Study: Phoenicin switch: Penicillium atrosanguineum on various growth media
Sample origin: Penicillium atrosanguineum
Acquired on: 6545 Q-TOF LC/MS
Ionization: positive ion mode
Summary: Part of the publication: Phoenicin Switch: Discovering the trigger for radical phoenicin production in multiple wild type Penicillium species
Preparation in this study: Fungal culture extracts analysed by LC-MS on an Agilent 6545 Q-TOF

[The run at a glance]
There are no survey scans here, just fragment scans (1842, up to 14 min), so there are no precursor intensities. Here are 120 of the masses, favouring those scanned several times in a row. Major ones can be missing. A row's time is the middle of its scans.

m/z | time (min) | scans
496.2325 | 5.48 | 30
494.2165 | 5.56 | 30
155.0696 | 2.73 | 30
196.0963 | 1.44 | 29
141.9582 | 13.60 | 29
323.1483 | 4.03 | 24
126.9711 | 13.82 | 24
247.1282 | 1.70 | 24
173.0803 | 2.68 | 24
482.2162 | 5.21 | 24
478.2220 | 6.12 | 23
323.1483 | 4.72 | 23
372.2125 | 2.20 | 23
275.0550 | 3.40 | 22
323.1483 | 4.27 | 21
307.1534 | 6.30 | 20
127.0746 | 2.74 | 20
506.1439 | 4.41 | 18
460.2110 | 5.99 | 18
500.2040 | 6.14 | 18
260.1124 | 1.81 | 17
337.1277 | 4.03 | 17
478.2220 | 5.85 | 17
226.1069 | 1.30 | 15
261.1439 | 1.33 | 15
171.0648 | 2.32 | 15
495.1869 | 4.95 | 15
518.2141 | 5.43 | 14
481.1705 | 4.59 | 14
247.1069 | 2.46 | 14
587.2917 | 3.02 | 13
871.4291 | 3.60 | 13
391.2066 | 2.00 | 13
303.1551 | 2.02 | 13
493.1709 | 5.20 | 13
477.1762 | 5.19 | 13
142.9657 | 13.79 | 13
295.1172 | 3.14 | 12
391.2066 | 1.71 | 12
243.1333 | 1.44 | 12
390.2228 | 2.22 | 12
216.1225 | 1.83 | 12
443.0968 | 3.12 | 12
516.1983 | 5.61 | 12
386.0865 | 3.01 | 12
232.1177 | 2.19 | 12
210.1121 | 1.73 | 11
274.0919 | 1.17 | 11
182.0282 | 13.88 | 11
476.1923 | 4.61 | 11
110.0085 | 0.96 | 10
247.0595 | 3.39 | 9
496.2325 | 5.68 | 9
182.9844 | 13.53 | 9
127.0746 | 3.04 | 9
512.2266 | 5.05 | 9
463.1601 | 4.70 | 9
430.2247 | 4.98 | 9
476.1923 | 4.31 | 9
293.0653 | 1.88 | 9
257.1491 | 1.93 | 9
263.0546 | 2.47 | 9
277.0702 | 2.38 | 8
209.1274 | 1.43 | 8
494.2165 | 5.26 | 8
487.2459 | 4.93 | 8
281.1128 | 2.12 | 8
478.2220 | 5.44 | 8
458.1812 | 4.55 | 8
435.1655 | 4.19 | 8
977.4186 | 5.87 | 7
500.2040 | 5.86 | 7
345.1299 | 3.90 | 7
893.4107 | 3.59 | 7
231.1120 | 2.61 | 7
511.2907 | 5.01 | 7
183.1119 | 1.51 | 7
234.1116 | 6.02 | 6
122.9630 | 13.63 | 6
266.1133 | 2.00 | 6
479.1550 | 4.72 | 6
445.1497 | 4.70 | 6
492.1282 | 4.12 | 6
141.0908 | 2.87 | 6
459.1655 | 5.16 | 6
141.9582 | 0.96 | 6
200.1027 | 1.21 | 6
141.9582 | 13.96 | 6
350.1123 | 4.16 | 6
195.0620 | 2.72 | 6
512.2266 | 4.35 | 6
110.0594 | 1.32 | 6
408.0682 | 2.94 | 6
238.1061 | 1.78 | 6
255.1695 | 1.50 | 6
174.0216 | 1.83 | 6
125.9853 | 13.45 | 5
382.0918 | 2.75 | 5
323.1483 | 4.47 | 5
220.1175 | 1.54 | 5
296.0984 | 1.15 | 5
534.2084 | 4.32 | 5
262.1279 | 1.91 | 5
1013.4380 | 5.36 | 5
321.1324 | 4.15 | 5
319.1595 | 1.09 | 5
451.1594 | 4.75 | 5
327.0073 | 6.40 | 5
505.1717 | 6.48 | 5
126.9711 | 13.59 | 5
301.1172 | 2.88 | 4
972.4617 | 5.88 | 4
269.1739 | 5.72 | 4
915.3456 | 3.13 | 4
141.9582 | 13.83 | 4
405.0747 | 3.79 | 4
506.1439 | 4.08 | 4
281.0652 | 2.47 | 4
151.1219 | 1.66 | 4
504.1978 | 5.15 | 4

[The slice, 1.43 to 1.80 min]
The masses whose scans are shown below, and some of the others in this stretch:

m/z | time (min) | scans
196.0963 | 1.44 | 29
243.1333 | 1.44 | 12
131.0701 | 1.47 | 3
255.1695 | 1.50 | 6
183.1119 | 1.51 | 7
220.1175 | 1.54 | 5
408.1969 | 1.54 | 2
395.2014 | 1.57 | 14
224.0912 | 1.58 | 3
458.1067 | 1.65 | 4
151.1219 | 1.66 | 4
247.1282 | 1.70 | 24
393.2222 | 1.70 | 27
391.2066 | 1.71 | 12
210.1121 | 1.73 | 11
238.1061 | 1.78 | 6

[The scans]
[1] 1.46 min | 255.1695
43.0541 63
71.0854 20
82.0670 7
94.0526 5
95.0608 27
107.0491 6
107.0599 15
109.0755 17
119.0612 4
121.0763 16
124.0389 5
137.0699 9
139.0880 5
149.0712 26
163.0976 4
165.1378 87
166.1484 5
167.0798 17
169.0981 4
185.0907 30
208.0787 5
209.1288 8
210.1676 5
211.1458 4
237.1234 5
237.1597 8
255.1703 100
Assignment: The ion is C13H23N2O3+. (p = 0.97).
Peak assignments:
m/z 255.1703 C13H23N2O3+ precursor
m/z 237.1597 C13H21N2O2+ (loss of H2O)
m/z 211.1458 C11H19N2O2+ (loss of C2H4O)
m/z 209.1288 C11H17N2O2+ (loss of C2H6O)
m/z 169.0981 C8H13N2O2+ (loss of C5H10O)
m/z 165.1378 C10H17N2+ (loss of C3H6O3)
m/z 124.0389 C6H6NO2+
m/z 121.0763 C7H9N2+
m/z 119.0612 C7H7N2+
m/z 109.0755 C6H9N2+
m/z 107.0599 C6H7N2+
m/z 107.0491 C7H7O+
m/z 95.0608 C5H7N2+
m/z 71.0854 C5H11+
m/z 43.0541 C3H7+

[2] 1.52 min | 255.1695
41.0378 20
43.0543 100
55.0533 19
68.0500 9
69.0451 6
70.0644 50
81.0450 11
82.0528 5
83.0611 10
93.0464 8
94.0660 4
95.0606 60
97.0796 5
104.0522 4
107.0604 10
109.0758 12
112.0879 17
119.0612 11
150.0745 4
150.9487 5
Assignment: The ion is C13H23N2O3+. A better scan would help confirm this. (p = 0.95).
Peak assignments:
m/z 119.0612 C7H7N2+
m/z 109.0758 C6H9N2+
m/z 107.0604 C6H7N2+
m/z 95.0606 C5H7N2+
m/z 94.0660 C6H8N+
m/z 83.0611 C4H7N2+
m/z 81.0450 C4H5N2+
m/z 70.0644 C4H8N+
m/z 69.0451 C3H5N2+
m/z 68.0500 C4H6N+
m/z 55.0533 C4H7+
m/z 43.0543 C3H7+
m/z 41.0378 C3H5+

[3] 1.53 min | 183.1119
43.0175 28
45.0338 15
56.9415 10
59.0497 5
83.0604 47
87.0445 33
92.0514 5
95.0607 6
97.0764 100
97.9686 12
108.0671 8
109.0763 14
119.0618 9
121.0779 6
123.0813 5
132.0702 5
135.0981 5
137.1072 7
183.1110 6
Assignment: Best ion formula, uncertain: C9H15N2O2+. (p = 0.83).
Peak assignments:
m/z 183.1110 C9H15N2O2+ precursor
m/z 137.1072 C8H13N2+ (loss of CH2O2)
m/z 123.0813 C8H11O+ (loss of CH4N2O)
m/z 109.0763 C6H9N2+ (loss of C3H6O2)
m/z 97.0764 C5H9N2+ (loss of C4H6O2)
m/z 95.0607 C5H7N2+ (loss of C4H8O2)
m/z 87.0445 C4H7O2+ (loss of C5H8N2)
m/z 83.0604 C4H7N2+
m/z 59.0497 C3H7O+
m/z 45.0338 C2H5O+
m/z 43.0175 C2H3O+

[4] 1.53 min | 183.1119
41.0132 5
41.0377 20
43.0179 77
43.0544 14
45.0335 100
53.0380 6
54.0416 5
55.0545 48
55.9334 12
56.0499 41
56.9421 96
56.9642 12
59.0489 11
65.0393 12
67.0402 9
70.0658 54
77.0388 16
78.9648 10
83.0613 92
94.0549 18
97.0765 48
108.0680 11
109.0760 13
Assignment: Best ion formula, uncertain: C9H15N2O2+. (p = 0.58).
Peak assignments:
m/z 109.0760 C6H9N2+ (loss of C3H6O2)
m/z 108.0680 C6H8N2+•
m/z 97.0765 C5H9N2+ (loss of C4H6O2)
m/z 83.0613 C4H7N2+
m/z 77.0388 C6H5+
m/z 70.0658 C4H8N+
m/z 65.0393 C5H5+
m/z 59.0489 C3H7O+
m/z 56.0499 C3H6N+
m/z 55.0545 C4H7+
m/z 53.0380 C4H5+
m/z 45.0335 C2H5O+
m/z 43.0544 C3H7+
m/z 43.0179 C2H3O+
m/z 41.0377 C3H5+
Candidates, with the chance of each:
C[n+]1ccn(CCCCC(=O)O)c1 as [M]+ (in silico) (0.09)
4-(2,3-dimethylimidazol-3-ium-1-yl)butanoate, Cc1n(CCCC(=O)[O-])cc[n+]1C as [M]+ (0.05)
none of these (0.86)

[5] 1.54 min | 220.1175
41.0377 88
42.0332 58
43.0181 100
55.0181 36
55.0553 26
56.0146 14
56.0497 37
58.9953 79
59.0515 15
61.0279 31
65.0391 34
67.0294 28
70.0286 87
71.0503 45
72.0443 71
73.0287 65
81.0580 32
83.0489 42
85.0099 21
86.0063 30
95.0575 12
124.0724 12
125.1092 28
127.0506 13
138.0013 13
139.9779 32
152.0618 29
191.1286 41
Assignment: Tentatively pantothenic acid, CC(C)(CO)C(O)C(=O)NCCC(=O)O (C9H17NO5, [M+H]+). (p = 0.58).
Peak assignments:
m/z 83.0489 C5H7O+
m/z 73.0287 C3H5O2+
m/z 72.0443 C3H6NO+
m/z 71.0503 C4H7O+
m/z 70.0286 C3H4NO+
m/z 65.0391 C5H5+
m/z 61.0279 C2H5O2+
m/z 56.0497 C3H6N+
m/z 55.0553 C4H7+
m/z 55.0181 C3H3O+
m/z 43.0181 C2H3O+
m/z 42.0332 C2H4N+
m/z 41.0377 C3H5+
Candidates for C9H17NO5 [M+H]+, with the chance of each:
pantothenic acid, CC(C)(CO)C(O)C(=O)NCCC(=O)O (0.58)
none of these (0.42)

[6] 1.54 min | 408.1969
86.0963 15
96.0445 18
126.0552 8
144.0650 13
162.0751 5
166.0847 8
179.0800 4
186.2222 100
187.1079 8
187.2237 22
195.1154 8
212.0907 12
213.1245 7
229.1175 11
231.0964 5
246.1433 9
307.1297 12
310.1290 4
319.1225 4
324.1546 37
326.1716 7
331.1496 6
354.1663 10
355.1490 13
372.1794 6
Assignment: Neutral losses: 3 H2O to 354.1663. Low-mass fragments fit 144.0650 C6H10NO3+, 86.0963 C5H12N+. Formula candidates: C16H30N3O9+ 0.10.

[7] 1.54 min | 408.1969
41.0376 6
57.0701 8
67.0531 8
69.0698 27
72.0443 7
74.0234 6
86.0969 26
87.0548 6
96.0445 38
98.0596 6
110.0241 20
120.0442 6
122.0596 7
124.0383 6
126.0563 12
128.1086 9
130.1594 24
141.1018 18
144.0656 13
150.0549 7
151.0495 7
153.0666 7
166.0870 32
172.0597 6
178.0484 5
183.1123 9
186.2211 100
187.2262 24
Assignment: Low-mass fragments fit 144.0656 C6H10NO3+, 130.1594 C8H20N+, 110.0241 C5H4NO2+, 87.0548 C3H7N2O+, 86.0969 C5H12N+, 74.0234 C2H4NO2+, 72.0443 C3H6NO+, 69.0698 C5H9+, 57.0701 C4H9+, 41.0376 C3H5+. Possible markers: 86.0969 (leucine or isoleucine immonium). Formula candidates: C16H30N3O9+ 0.09.

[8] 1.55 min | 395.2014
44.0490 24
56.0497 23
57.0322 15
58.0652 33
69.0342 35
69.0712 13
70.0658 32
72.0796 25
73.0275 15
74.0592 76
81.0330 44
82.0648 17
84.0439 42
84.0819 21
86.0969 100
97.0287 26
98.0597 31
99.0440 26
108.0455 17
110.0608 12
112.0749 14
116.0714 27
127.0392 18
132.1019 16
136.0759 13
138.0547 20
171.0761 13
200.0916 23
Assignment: Ion C16H31N2O9+, likely [M+H]+ of C16H30N2O9; structure open. A better scan would help confirm this. (p = 0.90).
Peak assignments:
m/z 200.0916 C9H14NO4+
m/z 171.0761 C7H11N2O3+
m/z 138.0547 C7H8NO2+
m/z 136.0759 C8H10NO+
m/z 132.1019 C6H14NO2+
m/z 127.0392 C6H7O3+
m/z 116.0714 C5H10NO2+
m/z 112.0749 C6H10NO+
m/z 110.0608 C6H8NO+
m/z 108.0455 C6H6NO+
m/z 99.0440 C5H7O2+
m/z 98.0597 C5H8NO+
m/z 97.0287 C5H5O2+
m/z 86.0969 C5H12N+
m/z 84.0819 C5H10N+
m/z 84.0439 C4H6NO+
m/z 82.0648 C5H8N+
m/z 81.0330 C5H5O+
m/z 74.0592 C3H8NO+
m/z 73.0275 C3H5O2+
m/z 70.0658 C4H8N+
m/z 69.0342 C4H5O+
m/z 58.0652 C3H8N+
m/z 56.0497 C3H6N+
m/z 44.0490 C2H6N+

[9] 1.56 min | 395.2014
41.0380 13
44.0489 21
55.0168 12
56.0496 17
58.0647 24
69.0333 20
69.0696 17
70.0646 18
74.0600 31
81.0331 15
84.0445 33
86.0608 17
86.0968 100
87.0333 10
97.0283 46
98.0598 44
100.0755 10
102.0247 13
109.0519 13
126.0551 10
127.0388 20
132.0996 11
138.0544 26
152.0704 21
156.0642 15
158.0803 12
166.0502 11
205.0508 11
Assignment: Ion C16H31N2O9+, likely [M+H]+ of C16H30N2O9; structure open. A better scan would help confirm this. (p = 0.90).
Peak assignments:
m/z 205.0508 C11H9O4+
m/z 166.0502 C8H8NO3+
m/z 158.0803 C7H12NO3+
m/z 152.0704 C8H10NO2+
m/z 138.0544 C7H8NO2+
m/z 127.0388 C6H7O3+
m/z 126.0551 C6H8NO2+
m/z 109.0519 C6H7NO+•
m/z 100.0755 C5H10NO+
m/z 98.0598 C5H8NO+
m/z 97.0283 C5H5O2+
m/z 86.0968 C5H12N+
m/z 86.0608 C4H8NO+
m/z 84.0445 C4H6NO+
m/z 81.0331 C5H5O+
m/z 74.0600 C3H8NO+
m/z 70.0646 C4H8N+
m/z 69.0696 C5H9+
m/z 69.0333 C4H5O+
m/z 58.0647 C3H8N+
m/z 56.0496 C3H6N+
m/z 55.0168 C3H3O+
m/z 44.0489 C2H6N+
m/z 41.0380 C3H5+

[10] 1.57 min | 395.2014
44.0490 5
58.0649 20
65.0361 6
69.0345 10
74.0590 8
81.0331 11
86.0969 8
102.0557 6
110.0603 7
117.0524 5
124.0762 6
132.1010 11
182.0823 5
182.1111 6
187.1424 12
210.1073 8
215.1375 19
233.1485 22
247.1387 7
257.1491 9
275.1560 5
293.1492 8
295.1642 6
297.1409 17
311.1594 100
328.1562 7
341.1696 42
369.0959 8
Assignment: Ion C16H31N2O9+, likely [M+H]+ of C16H30N2O9; structure open. A better scan would help confirm this. (p = 0.90).
Peak assignments:
m/z 341.1696 C16H25N2O6+ (loss of 3 H2O)
m/z 311.1594 C15H23N2O5+
m/z 295.1642 C15H23N2O4+
m/z 293.1492 C15H21N2O4+
m/z 257.1491 C12H21N2O4+
m/z 233.1485 C10H21N2O4+
m/z 182.0823 C9H12NO3+
m/z 132.1010 C6H14NO2+
m/z 124.0762 C7H10NO+
m/z 110.0603 C6H8NO+
m/z 102.0557 C4H8NO2+
m/z 86.0969 C5H12N+
m/z 81.0331 C5H5O+
m/z 69.0345 C4H5O+
m/z 58.0649 C3H8N+
m/z 44.0490 C2H6N+

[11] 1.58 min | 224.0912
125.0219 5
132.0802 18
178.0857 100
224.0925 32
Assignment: Tentatively 2-(carboxymethylamino)-3-phenylpropanoic acid, O=C(O)CNC(Cc1ccccc1)C(=O)O (C11H13NO4, [M+H]+). (p = 0.51).
Peak assignments:
m/z 224.0925 C11H14NO4+ precursor
m/z 178.0857 C10H12NO2+ (loss of CH2O2)
m/z 132.0802 C9H10N+ (loss of C2H4O4)
Candidates for C11H13NO4 [M+H]+, with the chance of each:
2-(carboxymethylamino)-3-phenylpropanoic acid, O=C(O)CNC(Cc1ccccc1)C(=O)O (0.51)
none of these (0.49)

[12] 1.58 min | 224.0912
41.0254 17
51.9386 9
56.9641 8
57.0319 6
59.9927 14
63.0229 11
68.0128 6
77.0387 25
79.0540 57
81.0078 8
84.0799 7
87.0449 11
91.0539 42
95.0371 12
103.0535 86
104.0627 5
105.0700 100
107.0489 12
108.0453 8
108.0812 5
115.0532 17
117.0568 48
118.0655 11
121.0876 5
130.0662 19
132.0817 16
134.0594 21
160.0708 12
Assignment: Ion C11H14NO4+, likely [M+H]+ of C11H13NO4; structure open. (p = 0.85).
Peak assignments:
m/z 134.0594 C8H8NO+ (loss of C3H6O3)
m/z 132.0817 C9H10N+ (loss of C2H4O4)
m/z 130.0662 C9H8N+ (loss of C2H6O4)
m/z 118.0655 C8H8N+
m/z 117.0568 C8H7N+•
m/z 108.0812 C7H10N+
m/z 108.0453 C6H6NO+
m/z 107.0489 C7H7O+
m/z 105.0700 C8H9+
m/z 103.0535 C8H7+
m/z 95.0371 C5H5NO+•
m/z 91.0539 C7H7+
m/z 87.0449 C4H7O2+
m/z 84.0799 C5H10N+
m/z 79.0540 C6H7+
m/z 77.0387 C6H5+
m/z 68.0128 C3H2NO+
m/z 63.0229 C5H3+

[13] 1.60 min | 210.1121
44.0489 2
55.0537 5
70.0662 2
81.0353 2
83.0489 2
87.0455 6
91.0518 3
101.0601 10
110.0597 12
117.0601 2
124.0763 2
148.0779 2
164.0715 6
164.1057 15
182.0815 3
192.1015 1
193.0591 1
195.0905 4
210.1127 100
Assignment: Ion C11H16NO3+, likely [M+H]+ of C11H15NO3; structure open. (p = 0.94).
Peak assignments:
m/z 210.1127 C11H16NO3+ precursor
m/z 195.0905 C10H13NO3+•
m/z 192.1015 C11H14NO2+ (loss of H2O)
m/z 182.0815 C9H12NO3+ (loss of C2H4)
m/z 164.0715 C9H10NO2+ (loss of C2H6O)
m/z 124.0763 C7H10NO+ (loss of C4H6O2)
m/z 110.0597 C6H8NO+
m/z 101.0601 C5H9O2+
m/z 83.0489 C5H7O+
m/z 70.0662 C4H8N+
m/z 55.0537 C4H7+
m/z 44.0489 C2H6N+

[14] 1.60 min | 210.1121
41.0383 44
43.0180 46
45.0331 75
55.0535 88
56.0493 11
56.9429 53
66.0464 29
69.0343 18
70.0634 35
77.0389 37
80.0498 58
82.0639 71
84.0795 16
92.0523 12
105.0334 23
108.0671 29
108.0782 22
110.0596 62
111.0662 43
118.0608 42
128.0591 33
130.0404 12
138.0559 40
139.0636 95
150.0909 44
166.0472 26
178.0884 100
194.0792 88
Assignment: Ion C11H16NO3+, likely [M+H]+ of C11H15NO3; structure open. (p = 0.84).
Peak assignments:
m/z 150.0909 C9H12NO+ (loss of C2H4O2)
m/z 139.0636 C7H9NO2+•
m/z 138.0559 C7H8NO2+ (loss of C4H8O)
m/z 130.0404 C9H6O+•
m/z 110.0596 C6H8NO+
m/z 105.0334 C7H5O+
m/z 80.0498 C5H6N+
m/z 77.0389 C6H5+
m/z 69.0343 C4H5O+
m/z 56.0493 C3H6N+
m/z 55.0535 C4H7+
m/z 45.0331 C2H5O+
m/z 43.0180 C2H3O+
m/z 41.0383 C3H5+

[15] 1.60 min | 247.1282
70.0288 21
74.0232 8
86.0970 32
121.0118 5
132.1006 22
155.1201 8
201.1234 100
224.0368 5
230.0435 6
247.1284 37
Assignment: Ion C10H19N2O5+, likely [M+H]+ of C10H18N2O5; structure open. A better scan would help confirm this. (p = 0.92).
Peak assignments:
m/z 247.1284 C10H19N2O5+ precursor
m/z 201.1234 C9H17N2O3+ (loss of CH2O2)
m/z 86.0970 C5H12N+
m/z 74.0232 C2H4NO2+
m/z 70.0288 C3H4NO+
Candidates for C10H18N2O5 [M+H]+, with the chance of each:
beta-Aspartylleucine, CC(C)CC(NC(=O)CC(N)C(=O)O)C(=O)O (0.32)
none of these (0.68)

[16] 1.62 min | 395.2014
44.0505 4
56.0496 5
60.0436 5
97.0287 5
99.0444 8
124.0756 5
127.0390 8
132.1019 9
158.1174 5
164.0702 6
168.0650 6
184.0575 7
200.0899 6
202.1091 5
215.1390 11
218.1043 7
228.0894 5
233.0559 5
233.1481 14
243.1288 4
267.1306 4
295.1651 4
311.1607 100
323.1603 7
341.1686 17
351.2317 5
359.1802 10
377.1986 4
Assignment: Ion C16H31N2O9+, likely [M+H]+ of C16H30N2O9; structure open. A better scan would help confirm this. (p = 0.90).
Peak assignments:
m/z 359.1802 C16H27N2O7+ (loss of 2 H2O)
m/z 323.1603 C16H23N2O5+
m/z 311.1607 C15H23N2O5+
m/z 295.1651 C15H23N2O4+
m/z 215.1390 C10H19N2O3+
m/z 168.0650 C8H10NO3+
m/z 164.0702 C9H10NO2+
m/z 158.1174 C8H16NO2+
m/z 132.1019 C6H14NO2+
m/z 127.0390 C6H7O3+
m/z 124.0756 C7H10NO+
m/z 99.0444 C5H7O2+
m/z 97.0287 C5H5O2+
m/z 60.0436 C2H6NO+
m/z 56.0496 C3H6N+
m/z 44.0505 C2H6N+

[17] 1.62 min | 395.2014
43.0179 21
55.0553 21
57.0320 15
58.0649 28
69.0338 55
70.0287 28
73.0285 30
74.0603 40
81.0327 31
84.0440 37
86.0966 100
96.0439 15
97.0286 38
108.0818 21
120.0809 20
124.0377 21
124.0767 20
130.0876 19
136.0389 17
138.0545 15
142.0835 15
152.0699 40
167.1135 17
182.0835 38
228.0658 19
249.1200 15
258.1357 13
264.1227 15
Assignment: Ion C16H31N2O9+, likely [M+H]+ of C16H30N2O9; structure open. A better scan would help confirm this. (p = 0.90).
Peak assignments:
m/z 264.1227 C14H18NO4+
m/z 258.1357 C15H18N2O2+•
m/z 182.0835 C12H10N2+•
m/z 152.0699 C8H10NO2+
m/z 138.0545 C7H8NO2+
m/z 136.0389 C7H6NO2+
m/z 124.0767 C7H10NO+
m/z 120.0809 C8H10N+
m/z 108.0818 C7H10N+
m/z 97.0286 C5H5O2+
m/z 96.0439 C5H6NO+
m/z 86.0966 C5H12N+
m/z 84.0440 C4H6NO+
m/z 81.0327 C5H5O+
m/z 74.0603 C3H8NO+
m/z 73.0285 C3H5O2+
m/z 70.0287 C3H4NO+
m/z 69.0338 C4H5O+
m/z 58.0649 C3H8N+
m/z 55.0553 C4H7+
m/z 43.0179 C2H3O+

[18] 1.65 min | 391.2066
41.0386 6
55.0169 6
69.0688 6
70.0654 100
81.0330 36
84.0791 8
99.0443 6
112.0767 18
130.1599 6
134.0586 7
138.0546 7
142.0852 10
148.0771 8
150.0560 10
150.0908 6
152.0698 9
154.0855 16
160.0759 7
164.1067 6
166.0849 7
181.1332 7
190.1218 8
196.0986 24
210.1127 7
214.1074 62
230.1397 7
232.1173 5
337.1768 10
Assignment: Ion C17H31N2O8+, likely [M+H]+ of C17H30N2O8; structure open. A better scan would help confirm this. (p = 0.91).
Peak assignments:
m/z 337.1768 C17H25N2O5+ (loss of 3 H2O)
m/z 232.1173 C10H18NO5+
m/z 230.1397 C11H20NO4+
m/z 214.1074 C10H16NO4+
m/z 210.1127 C11H16NO3+
m/z 196.0986 C13H12N2+•
m/z 190.1218 C12H16NO+
m/z 181.1332 C10H17N2O+
m/z 164.1067 C10H14NO+
m/z 160.0759 C10H10NO+
m/z 154.0855 C8H12NO2+
m/z 152.0698 C8H10NO2+
m/z 150.0908 C9H12NO+
m/z 150.0560 C8H8NO2+
m/z 138.0546 C7H8NO2+
m/z 130.1599 C8H20N+
m/z 112.0767 C6H10NO+
m/z 99.0443 C5H7O2+
m/z 81.0330 C5H5O+
m/z 70.0654 C4H8N+
m/z 55.0169 C3H3O+
m/z 41.0386 C3H5+
Candidates for C17H30N2O8 [M+H]+, with the chance of each:
CC(C)CC(NC(=O)C1CCCN1CC(=O)C(O)C(O)C(O)CO)C(=O)O (in silico) (0.10)
none of these (0.90)

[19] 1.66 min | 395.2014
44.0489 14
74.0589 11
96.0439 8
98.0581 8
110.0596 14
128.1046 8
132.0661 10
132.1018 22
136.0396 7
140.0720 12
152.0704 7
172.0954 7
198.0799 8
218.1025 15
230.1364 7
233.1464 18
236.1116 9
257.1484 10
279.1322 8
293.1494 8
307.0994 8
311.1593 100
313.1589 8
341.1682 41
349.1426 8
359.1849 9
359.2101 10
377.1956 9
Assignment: Ion C16H31N2O9+, likely [M+H]+ of C16H30N2O9; structure open. A better scan would help confirm this. (p = 0.90).
Peak assignments:
m/z 313.1589 C11H25N2O8+ (loss of C5H6O)
m/z 311.1593 C15H23N2O5+
m/z 293.1494 C15H21N2O4+
m/z 257.1484 C12H21N2O4+
m/z 236.1116 C9H18NO6+
m/z 218.1025 C9H16NO5+
m/z 152.0704 C8H10NO2+
m/z 136.0396 C7H6NO2+
m/z 132.1018 C6H14NO2+
m/z 132.0661 C5H10NO3+
m/z 110.0596 C6H8NO+
m/z 96.0439 C5H6NO+
m/z 44.0489 C2H6N+

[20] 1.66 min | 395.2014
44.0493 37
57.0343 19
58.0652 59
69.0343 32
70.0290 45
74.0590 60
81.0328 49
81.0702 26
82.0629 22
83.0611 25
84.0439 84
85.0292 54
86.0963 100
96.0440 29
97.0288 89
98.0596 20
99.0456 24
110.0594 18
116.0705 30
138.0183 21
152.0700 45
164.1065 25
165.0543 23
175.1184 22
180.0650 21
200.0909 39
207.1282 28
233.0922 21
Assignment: Ion C16H31N2O9+, likely [M+H]+ of C16H30N2O9; structure open. A better scan would help confirm this. (p = 0.90).
Peak assignments:
m/z 200.0909 C9H14NO4+
m/z 180.0650 C9H10NO3+
m/z 165.0543 C9H9O3+
m/z 164.1065 C10H14NO+
m/z 152.0700 C8H10NO2+
m/z 138.0183 C6H4NO3+
m/z 116.0705 C5H10NO2+
m/z 110.0594 C6H8NO+
m/z 98.0596 C5H8NO+
m/z 97.0288 C5H5O2+
m/z 96.0440 C5H6NO+
m/z 86.0963 C5H12N+
m/z 85.0292 C4H5O2+
m/z 84.0439 C4H6NO+
m/z 83.0611 C4H7N2+
m/z 81.0702 C6H9+
m/z 81.0328 C5H5O+
m/z 70.0290 C3H4NO+
m/z 69.0343 C4H5O+
m/z 58.0652 C3H8N+
m/z 57.0343 C3H5O+
m/z 44.0493 C2H6N+

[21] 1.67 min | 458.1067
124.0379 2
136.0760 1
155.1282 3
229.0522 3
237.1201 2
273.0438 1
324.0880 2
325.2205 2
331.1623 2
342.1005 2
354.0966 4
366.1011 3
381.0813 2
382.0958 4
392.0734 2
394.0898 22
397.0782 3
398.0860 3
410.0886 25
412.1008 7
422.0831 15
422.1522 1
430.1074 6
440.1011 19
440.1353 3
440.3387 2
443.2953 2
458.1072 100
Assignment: Best ion formula, uncertain: C22H20NO10+. (p = 0.59).
Peak assignments:
m/z 458.1072 C22H20NO10+ precursor
m/z 440.1011 C22H18NO9+ (loss of H2O)
m/z 412.1008 C21H18NO8+ (loss of CH2O2)
m/z 410.0886 C21H16NO8+ (loss of CH4O2)
m/z 398.0860 C20H16NO8+ (loss of C2H4O2)
m/z 397.0782 C20H15NO8+•
m/z 394.0898 C18H18O10+•
m/z 381.0813 C17H17O10+ (loss of C5H3N)
m/z 354.0966 C19H16NO6+
m/z 324.0880 C18H14NO5+
m/z 136.0760 C8H10NO+

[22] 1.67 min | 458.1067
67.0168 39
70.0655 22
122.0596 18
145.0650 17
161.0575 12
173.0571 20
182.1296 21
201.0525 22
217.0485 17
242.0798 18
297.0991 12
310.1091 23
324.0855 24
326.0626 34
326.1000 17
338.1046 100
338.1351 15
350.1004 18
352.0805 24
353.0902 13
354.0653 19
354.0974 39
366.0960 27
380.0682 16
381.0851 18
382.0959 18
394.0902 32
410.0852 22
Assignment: Neutral losses: CH2O2 + H2O to 394.0902. Low-mass fragments fit 70.0655 C4H8N+. Possible markers: 70.0655 (proline immonium).

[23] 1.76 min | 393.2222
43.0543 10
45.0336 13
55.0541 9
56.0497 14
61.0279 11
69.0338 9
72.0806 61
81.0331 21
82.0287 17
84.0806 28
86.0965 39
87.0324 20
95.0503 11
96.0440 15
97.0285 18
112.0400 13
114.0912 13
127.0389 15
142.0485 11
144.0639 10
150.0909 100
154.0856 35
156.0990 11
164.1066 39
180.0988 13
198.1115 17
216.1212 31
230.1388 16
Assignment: Best ion formula, uncertain: C17H33N2O8+. (p = 0.65).
Peak assignments:
m/z 230.1388 C11H20NO4+
m/z 198.1115 C10H16NO3+
m/z 164.1066 C10H14NO+
m/z 154.0856 C8H12NO2+
m/z 150.0909 C9H12NO+
m/z 127.0389 C6H7O3+
m/z 114.0912 C6H12NO+
m/z 112.0400 C5H6NO2+
m/z 97.0285 C5H5O2+
m/z 96.0440 C5H6NO+
m/z 95.0503 C6H7O+
m/z 86.0965 C5H12N+
m/z 84.0806 C5H10N+
m/z 82.0287 C4H4NO+
m/z 81.0331 C5H5O+
m/z 72.0806 C4H10N+
m/z 69.0338 C4H5O+
m/z 61.0279 C2H5O2+
m/z 56.0497 C3H6N+
m/z 55.0541 C4H7+
m/z 45.0336 C2H5O+
m/z 43.0543 C3H7+

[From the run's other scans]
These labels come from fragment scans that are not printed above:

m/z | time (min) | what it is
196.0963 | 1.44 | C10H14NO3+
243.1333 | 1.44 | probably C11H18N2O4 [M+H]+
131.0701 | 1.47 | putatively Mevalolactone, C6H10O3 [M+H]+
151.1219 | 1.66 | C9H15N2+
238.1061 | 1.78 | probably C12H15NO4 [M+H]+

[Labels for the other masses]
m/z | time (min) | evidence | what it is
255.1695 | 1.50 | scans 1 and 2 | C13H23N2O3+
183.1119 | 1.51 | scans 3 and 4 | tentatively C9H15N2O2+
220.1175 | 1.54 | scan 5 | tentatively pantothenic acid, C9H17NO5 [M+H]+
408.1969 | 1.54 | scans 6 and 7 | unassigned
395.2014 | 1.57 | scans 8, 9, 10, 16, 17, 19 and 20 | probably C16H30N2O9 [M+H]+
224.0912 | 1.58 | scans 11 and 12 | tentatively 2-(carboxymethylamino)-3-phenylpropanoic acid, C11H13NO4 [M+H]+
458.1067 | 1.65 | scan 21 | tentatively C22H20NO10+
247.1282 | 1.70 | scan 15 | probably C10H18N2O5 [M+H]+
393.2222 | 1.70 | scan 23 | tentatively C17H33N2O8+
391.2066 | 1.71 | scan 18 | probably C17H30N2O8 [M+H]+
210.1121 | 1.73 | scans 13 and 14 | probably C11H15NO3 [M+H]+